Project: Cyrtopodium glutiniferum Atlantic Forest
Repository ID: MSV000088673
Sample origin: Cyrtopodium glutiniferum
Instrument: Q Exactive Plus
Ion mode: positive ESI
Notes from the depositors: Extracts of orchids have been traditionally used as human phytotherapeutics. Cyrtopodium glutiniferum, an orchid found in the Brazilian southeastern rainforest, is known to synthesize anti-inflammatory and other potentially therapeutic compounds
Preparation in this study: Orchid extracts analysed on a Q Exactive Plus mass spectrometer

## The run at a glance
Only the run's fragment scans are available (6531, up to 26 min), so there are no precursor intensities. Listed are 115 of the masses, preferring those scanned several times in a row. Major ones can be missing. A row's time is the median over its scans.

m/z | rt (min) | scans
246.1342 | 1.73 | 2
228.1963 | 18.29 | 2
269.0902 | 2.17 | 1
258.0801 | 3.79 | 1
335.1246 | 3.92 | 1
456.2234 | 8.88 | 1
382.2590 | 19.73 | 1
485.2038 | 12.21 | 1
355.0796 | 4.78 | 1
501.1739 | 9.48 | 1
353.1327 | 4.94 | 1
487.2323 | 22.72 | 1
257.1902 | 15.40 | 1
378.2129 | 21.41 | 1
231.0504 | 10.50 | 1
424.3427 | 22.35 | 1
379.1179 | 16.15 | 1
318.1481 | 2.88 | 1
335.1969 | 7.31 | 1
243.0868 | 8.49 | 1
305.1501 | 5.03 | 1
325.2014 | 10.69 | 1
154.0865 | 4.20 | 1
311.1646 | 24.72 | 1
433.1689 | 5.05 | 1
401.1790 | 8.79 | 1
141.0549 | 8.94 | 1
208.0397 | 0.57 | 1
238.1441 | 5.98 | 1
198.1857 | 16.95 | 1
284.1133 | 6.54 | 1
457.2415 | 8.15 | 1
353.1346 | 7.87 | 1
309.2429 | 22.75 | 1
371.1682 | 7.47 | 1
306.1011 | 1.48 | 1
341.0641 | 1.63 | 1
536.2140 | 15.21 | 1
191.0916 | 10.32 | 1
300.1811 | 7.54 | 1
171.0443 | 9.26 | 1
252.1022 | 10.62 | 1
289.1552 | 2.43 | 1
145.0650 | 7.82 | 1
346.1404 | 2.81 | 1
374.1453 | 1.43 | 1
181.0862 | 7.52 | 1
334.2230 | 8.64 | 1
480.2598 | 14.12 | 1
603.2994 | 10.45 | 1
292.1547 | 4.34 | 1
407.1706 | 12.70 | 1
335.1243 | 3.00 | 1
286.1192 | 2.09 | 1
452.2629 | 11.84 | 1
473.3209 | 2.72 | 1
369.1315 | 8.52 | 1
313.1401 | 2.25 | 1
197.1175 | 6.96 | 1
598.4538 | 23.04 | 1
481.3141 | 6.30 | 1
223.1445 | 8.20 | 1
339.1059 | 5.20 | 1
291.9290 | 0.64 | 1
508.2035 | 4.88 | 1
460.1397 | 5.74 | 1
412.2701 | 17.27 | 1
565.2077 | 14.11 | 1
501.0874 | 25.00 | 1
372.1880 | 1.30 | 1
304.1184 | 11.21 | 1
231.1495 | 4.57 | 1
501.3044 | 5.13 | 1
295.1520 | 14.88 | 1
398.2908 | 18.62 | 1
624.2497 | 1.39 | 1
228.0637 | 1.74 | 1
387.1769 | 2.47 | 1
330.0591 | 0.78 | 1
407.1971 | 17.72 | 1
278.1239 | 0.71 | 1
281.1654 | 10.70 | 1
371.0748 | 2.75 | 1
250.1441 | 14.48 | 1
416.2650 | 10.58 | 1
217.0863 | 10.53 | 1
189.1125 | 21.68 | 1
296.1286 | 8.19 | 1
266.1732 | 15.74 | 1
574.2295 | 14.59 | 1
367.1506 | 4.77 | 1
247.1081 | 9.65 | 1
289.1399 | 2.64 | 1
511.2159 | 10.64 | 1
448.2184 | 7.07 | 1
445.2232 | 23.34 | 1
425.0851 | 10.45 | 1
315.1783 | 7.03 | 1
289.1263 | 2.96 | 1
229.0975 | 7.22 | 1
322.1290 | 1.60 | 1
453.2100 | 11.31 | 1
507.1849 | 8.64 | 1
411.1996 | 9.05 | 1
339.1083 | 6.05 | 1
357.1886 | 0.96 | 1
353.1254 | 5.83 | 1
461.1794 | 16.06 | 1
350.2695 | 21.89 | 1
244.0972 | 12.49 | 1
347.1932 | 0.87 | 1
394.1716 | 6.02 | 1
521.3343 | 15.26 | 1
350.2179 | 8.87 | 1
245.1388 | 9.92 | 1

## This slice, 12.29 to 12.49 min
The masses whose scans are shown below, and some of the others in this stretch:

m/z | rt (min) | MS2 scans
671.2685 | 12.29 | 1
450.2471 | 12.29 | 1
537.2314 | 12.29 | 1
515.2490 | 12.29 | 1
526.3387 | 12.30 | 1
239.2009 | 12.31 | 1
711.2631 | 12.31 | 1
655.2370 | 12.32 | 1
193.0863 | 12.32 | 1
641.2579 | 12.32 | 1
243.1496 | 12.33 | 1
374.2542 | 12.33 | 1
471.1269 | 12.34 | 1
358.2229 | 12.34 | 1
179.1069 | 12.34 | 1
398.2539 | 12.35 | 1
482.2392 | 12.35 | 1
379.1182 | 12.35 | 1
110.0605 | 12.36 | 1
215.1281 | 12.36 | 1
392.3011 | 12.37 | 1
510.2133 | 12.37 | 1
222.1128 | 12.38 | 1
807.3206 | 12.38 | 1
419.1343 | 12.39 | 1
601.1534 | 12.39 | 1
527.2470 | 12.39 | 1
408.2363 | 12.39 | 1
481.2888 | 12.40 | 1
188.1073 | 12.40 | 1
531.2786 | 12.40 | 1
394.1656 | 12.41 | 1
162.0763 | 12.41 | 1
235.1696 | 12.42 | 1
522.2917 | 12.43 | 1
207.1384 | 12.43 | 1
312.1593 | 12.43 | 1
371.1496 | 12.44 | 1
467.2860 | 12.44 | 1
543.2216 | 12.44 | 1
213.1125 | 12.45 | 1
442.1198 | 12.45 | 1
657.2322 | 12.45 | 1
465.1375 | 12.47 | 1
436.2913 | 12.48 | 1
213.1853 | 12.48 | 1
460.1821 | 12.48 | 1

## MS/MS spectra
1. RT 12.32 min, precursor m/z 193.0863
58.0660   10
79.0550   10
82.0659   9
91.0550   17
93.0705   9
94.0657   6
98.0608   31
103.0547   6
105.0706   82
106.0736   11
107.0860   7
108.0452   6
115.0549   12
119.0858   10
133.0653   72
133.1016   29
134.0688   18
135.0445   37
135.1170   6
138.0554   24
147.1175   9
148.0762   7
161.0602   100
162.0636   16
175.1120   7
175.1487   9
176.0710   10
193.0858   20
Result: Composition C11H13O3+; not identified further. Confidence 1.00.
Peak formulas, by exact mass: 193.0858 precursor; 161.0602 C10H9O2+ (CH4O lost); 135.0445 C8H7O2+ (C3H6O lost); 133.0653 C9H9O+ (C2H4O2 lost); 119.0858 C9H11+ (C2H2O3 lost); 115.0549 C9H7+ (C2H6O3 lost); 107.0860 C8H11+ (C3H2O3 lost); 105.0706 C8H9+ (C3H4O3 lost); 103.0547 C8H7+ (C3H6O3 lost); 93.0705 C7H9+; 91.0550 C7H7+; 79.0550 C6H7+

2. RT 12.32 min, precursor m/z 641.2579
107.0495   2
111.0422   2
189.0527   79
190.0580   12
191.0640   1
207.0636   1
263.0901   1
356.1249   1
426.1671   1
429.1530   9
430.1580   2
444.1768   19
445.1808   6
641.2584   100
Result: Likely formula C32H42O12 ([M+Na]+, ion C32H42NaO12+). Confidence 0.99.
Peak formulas, by exact mass: 641.2584 precursor; 444.1768 C22H29NaO8+•; 429.1530 C21H26NaO8+; 189.0527 C9H10NaO3+
Possible structures for C32H42O12 [M+Na]+ (probability): COc1cc(C(O)C(CO)Oc2c(OC)cc(CC(CO)C(CO)Cc3cc(OC)c(O)c(OC)c3)cc2OC)ccc1O (in silico) 19%; none of these 81%

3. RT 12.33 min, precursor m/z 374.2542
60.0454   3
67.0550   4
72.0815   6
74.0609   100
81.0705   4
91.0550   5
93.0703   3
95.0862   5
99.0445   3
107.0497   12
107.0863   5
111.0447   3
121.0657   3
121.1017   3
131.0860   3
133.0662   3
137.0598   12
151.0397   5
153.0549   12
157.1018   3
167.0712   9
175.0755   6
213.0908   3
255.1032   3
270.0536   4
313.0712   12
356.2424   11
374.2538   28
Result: Best ion formula, uncertain: C19H36NO6+. Confidence 0.69.
Peak formulas, by exact mass: 374.2538 precursor; 175.0755 C11H11O2+; 167.0712 C9H11O3+; 153.0549 C8H9O3+; 151.0397 C8H7O3+; 137.0598 C8H9O2+; 107.0863 C8H11+; 107.0497 C7H7O+; 95.0862 C7H11+; 91.0550 C7H7+; 74.0609 C3H8NO+; 72.0815 C4H10N+; 67.0550 C5H7+

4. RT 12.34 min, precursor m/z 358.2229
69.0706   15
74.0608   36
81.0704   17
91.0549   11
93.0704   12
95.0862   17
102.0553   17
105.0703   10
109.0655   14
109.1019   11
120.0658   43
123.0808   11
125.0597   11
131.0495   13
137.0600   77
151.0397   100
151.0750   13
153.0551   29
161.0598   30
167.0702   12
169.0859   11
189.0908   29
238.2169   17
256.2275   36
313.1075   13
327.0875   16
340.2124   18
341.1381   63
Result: Likely formula C18H31NO6 ([M+H]+, ion C18H32NO6+). Confidence 0.91.
Peak formulas, by exact mass: 256.2275 C15H30NO2+; 238.2169 C15H28NO+; 169.0859 C9H13O3+; 167.0702 C9H11O3+; 161.0598 C10H9O2+; 153.0551 C8H9O3+; 151.0397 C8H7O3+; 137.0600 C8H9O2+; 131.0495 C9H7O+; 125.0597 C7H9O2+; 123.0808 C8H11O+; 120.0658 C4H10NO3+; 109.1019 C8H13+; 109.0655 C7H9O+; 105.0703 C8H9+; 102.0553 C4H8NO2+; 95.0862 C7H11+; 93.0704 C7H9+; 91.0549 C7H7+; 81.0704 C6H9+; 74.0608 C3H8NO+; 69.0706 C5H9+

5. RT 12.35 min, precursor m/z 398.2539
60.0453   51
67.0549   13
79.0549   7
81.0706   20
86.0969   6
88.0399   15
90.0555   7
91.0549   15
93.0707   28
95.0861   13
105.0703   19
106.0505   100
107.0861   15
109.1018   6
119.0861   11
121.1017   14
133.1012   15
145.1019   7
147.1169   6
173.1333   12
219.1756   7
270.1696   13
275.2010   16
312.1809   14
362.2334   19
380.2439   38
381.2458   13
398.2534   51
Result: Composition C21H36NO6+; not identified further. Confidence 1.00.
Peak formulas, by exact mass: 398.2534 precursor; 362.2334 C21H32NO4+ (2 H2O lost); 275.2010 C18H27O2+; 219.1756 C15H23O+; 173.1333 C13H17+; 147.1169 C11H15+; 145.1019 C11H13+; 133.1012 C10H13+; 121.1017 C9H13+; 119.0861 C9H11+; 109.1018 C8H13+; 107.0861 C8H11+; 106.0505 C3H8NO3+; 105.0703 C8H9+; 95.0861 C7H11+; 93.0707 C7H9+; 91.0549 C7H7+; 90.0555 C3H8NO2+; 88.0399 C3H6NO2+; 86.0969 C5H12N+; 81.0706 C6H9+; 79.0549 C6H7+; 67.0549 C5H7+; 60.0453 C2H6NO+

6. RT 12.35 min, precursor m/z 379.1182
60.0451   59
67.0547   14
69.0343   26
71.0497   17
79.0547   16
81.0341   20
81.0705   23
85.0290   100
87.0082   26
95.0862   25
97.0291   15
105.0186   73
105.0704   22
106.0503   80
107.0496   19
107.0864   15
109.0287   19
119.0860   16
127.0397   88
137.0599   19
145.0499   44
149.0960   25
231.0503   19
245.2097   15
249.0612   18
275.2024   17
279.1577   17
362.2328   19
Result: Fragments with one fitting formula: 145.0499 C6H9O4+, 127.0397 C6H7O3+, 119.0860 C9H11+, 109.0287 C6H5O2+, 107.0864 C8H11+, 107.0496 C7H7O+, 106.0503 C3H8NO3+, 105.0704 C8H9+, 105.0186 C3H5O4+, 97.0291 C5H5O2+, 95.0862 C7H11+, 87.0082 C3H3O3+, 85.0290 C4H5O2+, 81.0705 C6H9+, 81.0341 C5H5O+, 79.0547 C6H7+, 71.0497 C4H7O+, 69.0343 C4H5O+, 67.0547 C5H7+, 60.0451 C2H6NO+. Formula: undetermined. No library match.

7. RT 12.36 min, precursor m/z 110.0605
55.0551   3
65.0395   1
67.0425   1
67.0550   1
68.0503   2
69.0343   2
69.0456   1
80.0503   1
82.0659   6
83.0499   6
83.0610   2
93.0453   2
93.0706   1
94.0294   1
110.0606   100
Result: Composition C6H8NO+; not identified further. Confidence 0.95.
Peak formulas, by exact mass: 110.0606 precursor; 94.0294 C5H4NO+ (CH4 lost); 83.0499 C5H7O+ (HCN lost); 82.0659 C5H8N+ (CO lost); 80.0503 C5H6N+ (CH2O lost); 69.0343 C4H5O+ (C2H3N lost); 68.0503 C4H6N+ (C2H2O lost); 67.0550 C5H7+ (HNCO lost); 65.0395 C5H5+ (CH3NO lost); 55.0551 C4H7+ (C2HNO lost)

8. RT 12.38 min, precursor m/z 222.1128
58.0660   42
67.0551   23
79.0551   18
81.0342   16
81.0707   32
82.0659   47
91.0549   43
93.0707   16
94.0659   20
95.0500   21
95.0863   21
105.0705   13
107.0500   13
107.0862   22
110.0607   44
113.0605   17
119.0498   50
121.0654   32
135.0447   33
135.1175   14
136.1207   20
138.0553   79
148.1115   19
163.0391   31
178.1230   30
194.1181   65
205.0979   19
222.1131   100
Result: Composition C12H16NO3+; not identified further. Confidence 0.94.
Peak formulas, by exact mass: 222.1131 precursor; 194.1181 C11H16NO2+ (CO lost); 178.1230 C11H16NO+ (CO2 lost); 163.0391 C9H7O3+ (C3H9N lost); 138.0553 C7H8NO2+ (C5H8O lost); 135.1175 C10H15+ (C2HNO3 lost); 135.0447 C8H7O2+ (C4H9NO lost); 121.0654 C8H9O+; 119.0498 C8H7O+; 113.0605 C6H9O2+; 110.0607 C6H8NO+; 107.0862 C8H11+; 107.0500 C7H7O+; 105.0705 C8H9+; 95.0863 C7H11+; 95.0500 C6H7O+; 94.0659 C6H8N+; 93.0707 C7H9+; 91.0549 C7H7+; 82.0659 C5H8N+; 81.0707 C6H9+; 81.0342 C5H5O+; 79.0551 C6H7+; 67.0551 C5H7+; 58.0660 C3H8N+

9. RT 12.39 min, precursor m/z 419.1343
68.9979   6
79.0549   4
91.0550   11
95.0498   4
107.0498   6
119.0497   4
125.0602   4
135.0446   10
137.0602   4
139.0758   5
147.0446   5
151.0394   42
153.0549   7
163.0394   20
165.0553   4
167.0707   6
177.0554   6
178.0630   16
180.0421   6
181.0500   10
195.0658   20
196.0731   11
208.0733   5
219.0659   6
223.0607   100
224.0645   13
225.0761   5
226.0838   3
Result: Composition C21H23O9+; not identified further. Confidence 1.00.
Peak formulas, by exact mass: 225.0761 C11H13O5+; 223.0607 C11H11O5+; 219.0659 C12H11O4+; 196.0731 C10H12O4+•; 195.0658 C10H11O4+; 181.0500 C9H9O4+; 178.0630 C10H10O3+•; 177.0554 C10H9O3+; 167.0707 C9H11O3+; 163.0394 C9H7O3+; 153.0549 C8H9O3+; 151.0394 C8H7O3+; 147.0446 C9H7O2+; 139.0758 C8H11O2+; 135.0446 C8H7O2+; 107.0498 C7H7O+; 91.0550 C7H7+; 79.0549 C6H7+; 68.9979 C3HO2+

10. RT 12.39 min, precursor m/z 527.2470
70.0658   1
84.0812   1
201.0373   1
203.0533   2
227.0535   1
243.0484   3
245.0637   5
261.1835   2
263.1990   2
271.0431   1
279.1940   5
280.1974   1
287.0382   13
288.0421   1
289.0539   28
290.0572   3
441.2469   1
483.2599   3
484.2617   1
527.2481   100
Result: Likely formula C24H40O11 ([M+Na]+, ion C24H40NaO11+). Confidence 0.87.
Peak formulas, by exact mass: 527.2481 precursor; 483.2599 C23H40NaO9+ (CO2 lost); 289.0539 C9H14NaO9+; 287.0382 C9H12NaO9+; 279.1940 C15H28NaO3+; 263.1990 C15H28NaO2+; 261.1835 C15H26NaO2+; 245.0637 C8H14NaO7+; 243.0484 C8H12NaO7+; 203.0533 C6H12NaO6+

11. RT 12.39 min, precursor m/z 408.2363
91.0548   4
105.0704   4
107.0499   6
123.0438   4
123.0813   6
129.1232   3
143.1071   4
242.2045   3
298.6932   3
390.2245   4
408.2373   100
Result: Best ion formula, uncertain: C20H35NNaO6+. This scan alone may not settle the call. Confidence 0.82.
Peak formulas, by exact mass: 408.2373 precursor; 242.2045 C18H26+•; 143.1071 C8H15O2+; 123.0813 C8H11O+; 123.0438 C7H7O2+; 107.0499 C7H7O+; 105.0704 C8H9+; 91.0548 C7H7+

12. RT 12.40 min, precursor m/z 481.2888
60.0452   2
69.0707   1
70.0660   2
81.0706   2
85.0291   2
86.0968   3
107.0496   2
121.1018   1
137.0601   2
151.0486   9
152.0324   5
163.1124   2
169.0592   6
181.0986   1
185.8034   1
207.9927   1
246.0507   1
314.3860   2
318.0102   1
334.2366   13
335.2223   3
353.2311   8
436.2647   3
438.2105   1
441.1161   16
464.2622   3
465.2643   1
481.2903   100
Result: Likely formula C23H42N2O7 ([M+Na]+, ion C23H42N2NaO7+). Confidence 0.96.
Peak formulas, by exact mass: 481.2903 precursor; 353.2311 C18H34NaO5+; 334.2366 C18H33NNaO3+; 181.0986 C9H13N2O2+; 169.0592 C5H10N2NaO3+; 163.1124 C11H15O+; 152.0324 C5H7NNaO3+; 151.0486 C5H8N2NaO2+; 137.0601 C8H9O2+; 121.1018 C9H13+; 107.0496 C7H7O+; 86.0968 C5H12N+; 85.0291 C4H5O2+; 81.0706 C6H9+; 70.0660 C4H8N+; 69.0707 C5H9+; 60.0452 C2H6NO+

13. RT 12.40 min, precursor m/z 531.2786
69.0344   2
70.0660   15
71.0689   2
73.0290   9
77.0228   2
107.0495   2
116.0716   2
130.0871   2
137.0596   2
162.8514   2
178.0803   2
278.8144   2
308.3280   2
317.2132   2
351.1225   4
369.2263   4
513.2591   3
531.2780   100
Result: Mass differences fit C6H10O5 to 369.2263. Fragments with one fitting formula: 130.0871 C6H12NO2+, 116.0716 C5H10NO2+, 107.0495 C7H7O+, 73.0290 C3H5O2+. Formula: undetermined. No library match.

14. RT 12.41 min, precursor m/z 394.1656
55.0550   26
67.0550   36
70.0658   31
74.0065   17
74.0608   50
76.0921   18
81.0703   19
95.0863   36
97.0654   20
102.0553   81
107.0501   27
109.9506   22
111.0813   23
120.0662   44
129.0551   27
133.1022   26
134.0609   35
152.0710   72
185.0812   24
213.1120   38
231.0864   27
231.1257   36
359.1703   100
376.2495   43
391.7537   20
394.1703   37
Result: Fragments with one fitting formula: 152.0710 C8H10NO2+, 133.1022 C10H13+, 129.0551 C6H9O3+, 120.0662 C4H10NO3+, 111.0813 C7H11O+, 107.0501 C7H7O+, 102.0553 C4H8NO2+, 97.0654 C6H9O+, 95.0863 C7H11+, 81.0703 C6H9+, 74.0608 C3H8NO+, 70.0658 C4H8N+, 67.0550 C5H7+, 55.0550 C4H7+. Formula: undetermined. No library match.

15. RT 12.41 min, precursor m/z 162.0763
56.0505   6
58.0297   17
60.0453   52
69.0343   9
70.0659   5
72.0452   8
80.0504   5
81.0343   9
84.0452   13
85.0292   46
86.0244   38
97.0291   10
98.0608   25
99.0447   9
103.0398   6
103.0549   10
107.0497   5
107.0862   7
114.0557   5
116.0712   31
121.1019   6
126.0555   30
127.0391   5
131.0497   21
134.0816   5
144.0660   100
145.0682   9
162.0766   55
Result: Composition C6H12NO4+; not identified further. Confidence 1.00.
Peak formulas, by exact mass: 162.0766 precursor; 144.0660 C6H10NO3+ (H2O lost); 134.0816 C5H12NO3+ (CO lost); 127.0391 C6H7O3+ (H2O + NH3 lost); 126.0555 C6H8NO2+ (2 H2O lost); 116.0712 C5H10NO2+ (CH2O2 lost); 114.0557 C5H8NO2+ (CH4O2 lost); 103.0398 C4H7O3+ (C2H5NO lost); 99.0447 C5H7O2+ (CH5NO2 lost); 98.0608 C5H8NO+ (CH2O2 + H2O lost); 97.0291 C5H5O2+; 86.0244 C3H4NO2+ (C3H8O2 lost); 85.0292 C4H5O2+ (C2H7NO2 lost); 84.0452 C4H6NO+ (C2H6O3 lost); 81.0343 C5H5O+; 80.0504 C5H6N+; 72.0452 C3H6NO+ (C3H6O3 lost); 70.0659 C4H8N+ (C2H4O4 lost); 69.0343 C4H5O+ (C2H7NO3 lost); 60.0453 C2H6NO+; 58.0297 C2H4NO+; 56.0505 C3H6N+
Possible structures (probability): 2-amino-3,4,5,6-tetrahydroxyhexanal, NC(C=O)C(O)C(O)C(O)CO as [M+H-H2O]+ 11%; Glucosamine, NC1C(O)OC(CO)C(O)C1O as [M+H-H2O]+ 5%; 3-amino-2,3-dideoxy-scyllo-inosose, NC1CC(=O)C(O)C(O)C1O as [M+H]+ 3%; none of these 81%

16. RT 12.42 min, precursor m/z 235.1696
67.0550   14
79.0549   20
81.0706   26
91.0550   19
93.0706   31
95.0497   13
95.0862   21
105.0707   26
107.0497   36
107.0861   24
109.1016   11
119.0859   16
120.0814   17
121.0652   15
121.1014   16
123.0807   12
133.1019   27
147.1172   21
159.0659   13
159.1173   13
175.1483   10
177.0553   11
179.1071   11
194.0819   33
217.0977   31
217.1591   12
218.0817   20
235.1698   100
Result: Mass differences fit H2O to 217.1591, C4H8 to 179.1071, C2H4O2 to 175.1483. Fragments with one fitting formula: 159.1173 C12H15+, 147.1172 C11H15+, 133.1019 C10H13+, 123.0807 C8H11O+, 121.1014 C9H13+, 121.0652 C8H9O+, 119.0859 C9H11+, 109.1016 C8H13+, 107.0861 C8H11+, 107.0497 C7H7O+, 105.0707 C8H9+, 95.0862 C7H11+, 95.0497 C6H7O+, 93.0706 C7H9+, 91.0550 C7H7+, 81.0706 C6H9+, 79.0549 C6H7+, 67.0550 C5H7+. Formula: undetermined. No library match.

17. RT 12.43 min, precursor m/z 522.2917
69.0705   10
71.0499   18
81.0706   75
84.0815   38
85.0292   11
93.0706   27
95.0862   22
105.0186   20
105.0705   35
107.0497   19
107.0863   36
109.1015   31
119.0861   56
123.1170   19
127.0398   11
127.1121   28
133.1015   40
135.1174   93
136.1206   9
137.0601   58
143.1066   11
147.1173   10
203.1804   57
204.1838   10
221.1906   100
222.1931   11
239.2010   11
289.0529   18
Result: Elutes with scan 10, and together they fit one molecule, C24H40O11, as [M+Na]+ there and [M+NH4]+ here. So this ion is probably C24H44NO11+.
Peak formulas, by exact mass: 239.2010 C15H27O2+; 221.1906 C15H25O+; 203.1804 C15H23+; 147.1173 C11H15+; 143.1066 C8H15O2+; 137.0601 C8H9O2+; 135.1174 C10H15+; 133.1015 C10H13+; 127.1121 C8H15O+; 127.0398 C6H7O3+; 123.1170 C9H15+; 119.0861 C9H11+; 109.1015 C8H13+; 107.0863 C8H11+; 107.0497 C7H7O+; 105.0705 C8H9+; 105.0186 C3H5O4+; 95.0862 C7H11+; 93.0706 C7H9+; 85.0292 C4H5O2+; 81.0706 C6H9+; 71.0499 C4H7O+; 69.0705 C5H9+

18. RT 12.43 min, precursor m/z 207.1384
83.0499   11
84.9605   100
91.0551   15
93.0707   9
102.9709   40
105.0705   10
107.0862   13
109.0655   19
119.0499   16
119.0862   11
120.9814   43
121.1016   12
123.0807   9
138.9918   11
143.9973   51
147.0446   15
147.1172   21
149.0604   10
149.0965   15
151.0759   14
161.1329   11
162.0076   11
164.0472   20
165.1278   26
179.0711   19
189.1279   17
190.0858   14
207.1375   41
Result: Composition C13H19O2+; not identified further.

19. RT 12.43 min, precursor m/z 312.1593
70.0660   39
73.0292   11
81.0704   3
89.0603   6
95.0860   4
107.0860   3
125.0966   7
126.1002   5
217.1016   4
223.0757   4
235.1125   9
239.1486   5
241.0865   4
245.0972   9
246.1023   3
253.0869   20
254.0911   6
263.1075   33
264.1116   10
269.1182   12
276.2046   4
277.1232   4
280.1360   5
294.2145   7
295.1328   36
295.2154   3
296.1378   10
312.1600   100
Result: Mass differences fit NH3 to 295.1328, C3H9N to 253.0869. Fragments with one fitting formula: 125.0966 C8H13O+, 107.0860 C8H11+, 95.0860 C7H11+, 89.0603 C4H9O2+, 81.0704 C6H9+, 73.0292 C3H5O2+. Formula: undetermined. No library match.

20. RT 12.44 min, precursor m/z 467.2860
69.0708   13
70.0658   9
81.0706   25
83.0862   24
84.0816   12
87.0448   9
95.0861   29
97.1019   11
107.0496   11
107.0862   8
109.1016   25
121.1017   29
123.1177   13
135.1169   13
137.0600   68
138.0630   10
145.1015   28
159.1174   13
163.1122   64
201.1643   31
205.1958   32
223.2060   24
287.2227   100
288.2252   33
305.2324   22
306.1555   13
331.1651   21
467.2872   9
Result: Mass differences fit C6H12O6 to 287.2227. Fragments with one fitting formula: 163.1122 C11H15O+, 159.1174 C12H15+, 145.1015 C11H13+, 123.1177 C9H15+, 121.1017 C9H13+, 109.1016 C8H13+, 107.0862 C8H11+, 107.0496 C7H7O+, 97.1019 C7H13+, 95.0861 C7H11+, 87.0448 C4H7O2+, 84.0816 C5H10N+, 83.0862 C6H11+, 81.0706 C6H9+, 70.0658 C4H8N+. Formula: undetermined. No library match.

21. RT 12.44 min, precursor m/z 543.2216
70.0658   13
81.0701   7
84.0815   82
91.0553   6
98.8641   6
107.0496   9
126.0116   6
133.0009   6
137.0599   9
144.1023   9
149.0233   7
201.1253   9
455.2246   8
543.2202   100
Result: Appears at about the same time as scan 10, and the two masses fit one molecule, C24H40O11, as [M+Na]+ there and [M+K]+ here. From this scan alone: Fragments with one fitting formula: 144.1023 C7H14NO2+, 107.0496 C7H7O+, 84.0815 C5H10N+, 81.0701 C6H9+, 70.0658 C4H8N+. Formula: undetermined. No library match.

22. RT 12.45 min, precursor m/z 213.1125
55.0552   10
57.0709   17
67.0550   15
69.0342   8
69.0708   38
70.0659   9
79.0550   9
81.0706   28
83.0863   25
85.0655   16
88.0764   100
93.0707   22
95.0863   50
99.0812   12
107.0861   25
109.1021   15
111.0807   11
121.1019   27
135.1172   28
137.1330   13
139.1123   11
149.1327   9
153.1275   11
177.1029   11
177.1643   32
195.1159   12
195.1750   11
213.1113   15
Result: Composition C11H17O4+; not identified further. Confidence 0.98.
Peak formulas, by exact mass: 213.1113 precursor; 139.1123 C9H15O+ (C2H2O3 lost); 135.1172 C10H15+ (CH2O4 lost); 121.1019 C9H13+ (C2H4O4 lost); 111.0807 C7H11O+; 109.1021 C8H13+; 107.0861 C8H11+; 99.0812 C6H11O+; 95.0863 C7H11+; 93.0707 C7H9+; 85.0655 C5H9O+; 83.0863 C6H11+; 81.0706 C6H9+; 79.0550 C6H7+; 69.0708 C5H9+; 69.0342 C4H5O+; 67.0550 C5H7+; 57.0709 C4H9+; 55.0552 C4H7+

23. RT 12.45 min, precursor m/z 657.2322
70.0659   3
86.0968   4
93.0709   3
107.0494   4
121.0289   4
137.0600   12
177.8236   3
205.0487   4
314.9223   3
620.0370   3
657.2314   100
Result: Fragments with one fitting formula: 107.0494 C7H7O+, 86.0968 C5H12N+, 70.0659 C4H8N+. Formula: undetermined. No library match.

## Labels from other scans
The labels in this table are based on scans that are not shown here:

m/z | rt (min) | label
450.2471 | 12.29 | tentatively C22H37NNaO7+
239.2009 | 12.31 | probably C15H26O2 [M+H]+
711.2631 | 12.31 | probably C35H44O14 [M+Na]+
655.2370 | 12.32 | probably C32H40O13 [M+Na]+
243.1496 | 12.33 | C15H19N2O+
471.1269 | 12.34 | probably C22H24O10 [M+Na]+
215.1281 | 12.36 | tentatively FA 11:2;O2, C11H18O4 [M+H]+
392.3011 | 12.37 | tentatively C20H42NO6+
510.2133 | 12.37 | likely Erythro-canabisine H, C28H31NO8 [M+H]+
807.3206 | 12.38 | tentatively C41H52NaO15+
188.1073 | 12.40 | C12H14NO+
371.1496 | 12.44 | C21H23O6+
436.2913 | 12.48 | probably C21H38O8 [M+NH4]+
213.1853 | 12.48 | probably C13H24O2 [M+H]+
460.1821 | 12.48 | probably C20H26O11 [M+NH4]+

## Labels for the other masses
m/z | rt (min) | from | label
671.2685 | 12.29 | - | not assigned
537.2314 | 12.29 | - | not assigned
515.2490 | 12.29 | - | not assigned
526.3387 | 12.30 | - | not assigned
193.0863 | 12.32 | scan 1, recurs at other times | C11H13O3+ (perhaps background, or a peak's tail)
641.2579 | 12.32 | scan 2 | probably C32H42O12 [M+Na]+
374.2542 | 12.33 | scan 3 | tentatively C19H36NO6+
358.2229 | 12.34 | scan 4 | probably C18H31NO6 [M+H]+
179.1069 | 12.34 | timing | probably [M+H-2H2O]+ of the molecule that gives 215.1281 (tentatively FA 11:2;O2)
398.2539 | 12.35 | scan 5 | C21H36NO6+
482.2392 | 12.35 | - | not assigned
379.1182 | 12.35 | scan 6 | not assigned
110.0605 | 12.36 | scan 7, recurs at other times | C6H8NO+ (perhaps background, or a peak's tail)
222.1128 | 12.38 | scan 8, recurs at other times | C12H16NO3+ (perhaps background, or a peak's tail)
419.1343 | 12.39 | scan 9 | C21H23O9+
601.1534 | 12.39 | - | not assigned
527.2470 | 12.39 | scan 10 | probably C24H40O11 [M+Na]+
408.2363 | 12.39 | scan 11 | tentatively C20H35NNaO6+
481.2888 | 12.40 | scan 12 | probably C23H42N2O7 [M+Na]+
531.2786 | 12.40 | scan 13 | not assigned
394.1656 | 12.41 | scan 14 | not assigned
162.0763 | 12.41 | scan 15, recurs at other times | C6H12NO4+ (perhaps background, or a peak's tail)
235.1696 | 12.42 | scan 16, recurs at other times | not assigned (perhaps background, or a peak's tail)
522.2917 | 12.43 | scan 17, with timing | probably [M+NH4]+ of the molecule that gives 527.2470 (C24H40O11)
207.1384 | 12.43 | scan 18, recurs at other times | probably C13H19O2+ (perhaps background, or a peak's tail)
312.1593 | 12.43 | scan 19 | not assigned
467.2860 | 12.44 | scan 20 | not assigned
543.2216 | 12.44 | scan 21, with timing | probably [M+K]+ of the molecule that gives 527.2470 (C24H40O11)
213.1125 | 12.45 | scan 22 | C11H17O4+
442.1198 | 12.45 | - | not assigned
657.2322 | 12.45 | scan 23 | not assigned
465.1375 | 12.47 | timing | probably [M+Na]+ of the molecule that gives 460.1821 (C20H26O11)

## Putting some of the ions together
- At 12.36 min, 2 masses probably come from one molecule, tentatively FA 11:2;O2 (C11H18O4): 215.1281 [M+H]+ and 179.1069 [M+H-2H2O]+.
- At 12.39 min, 3 masses probably come from one molecule, C24H40O11: 527.2470 [M+Na]+, 522.2917 [M+NH4]+ and 543.2216 [M+K]+.
- At 12.48 min, 2 masses probably come from one molecule, C20H26O11: 460.1821 [M+NH4]+ and 465.1375 [M+Na]+.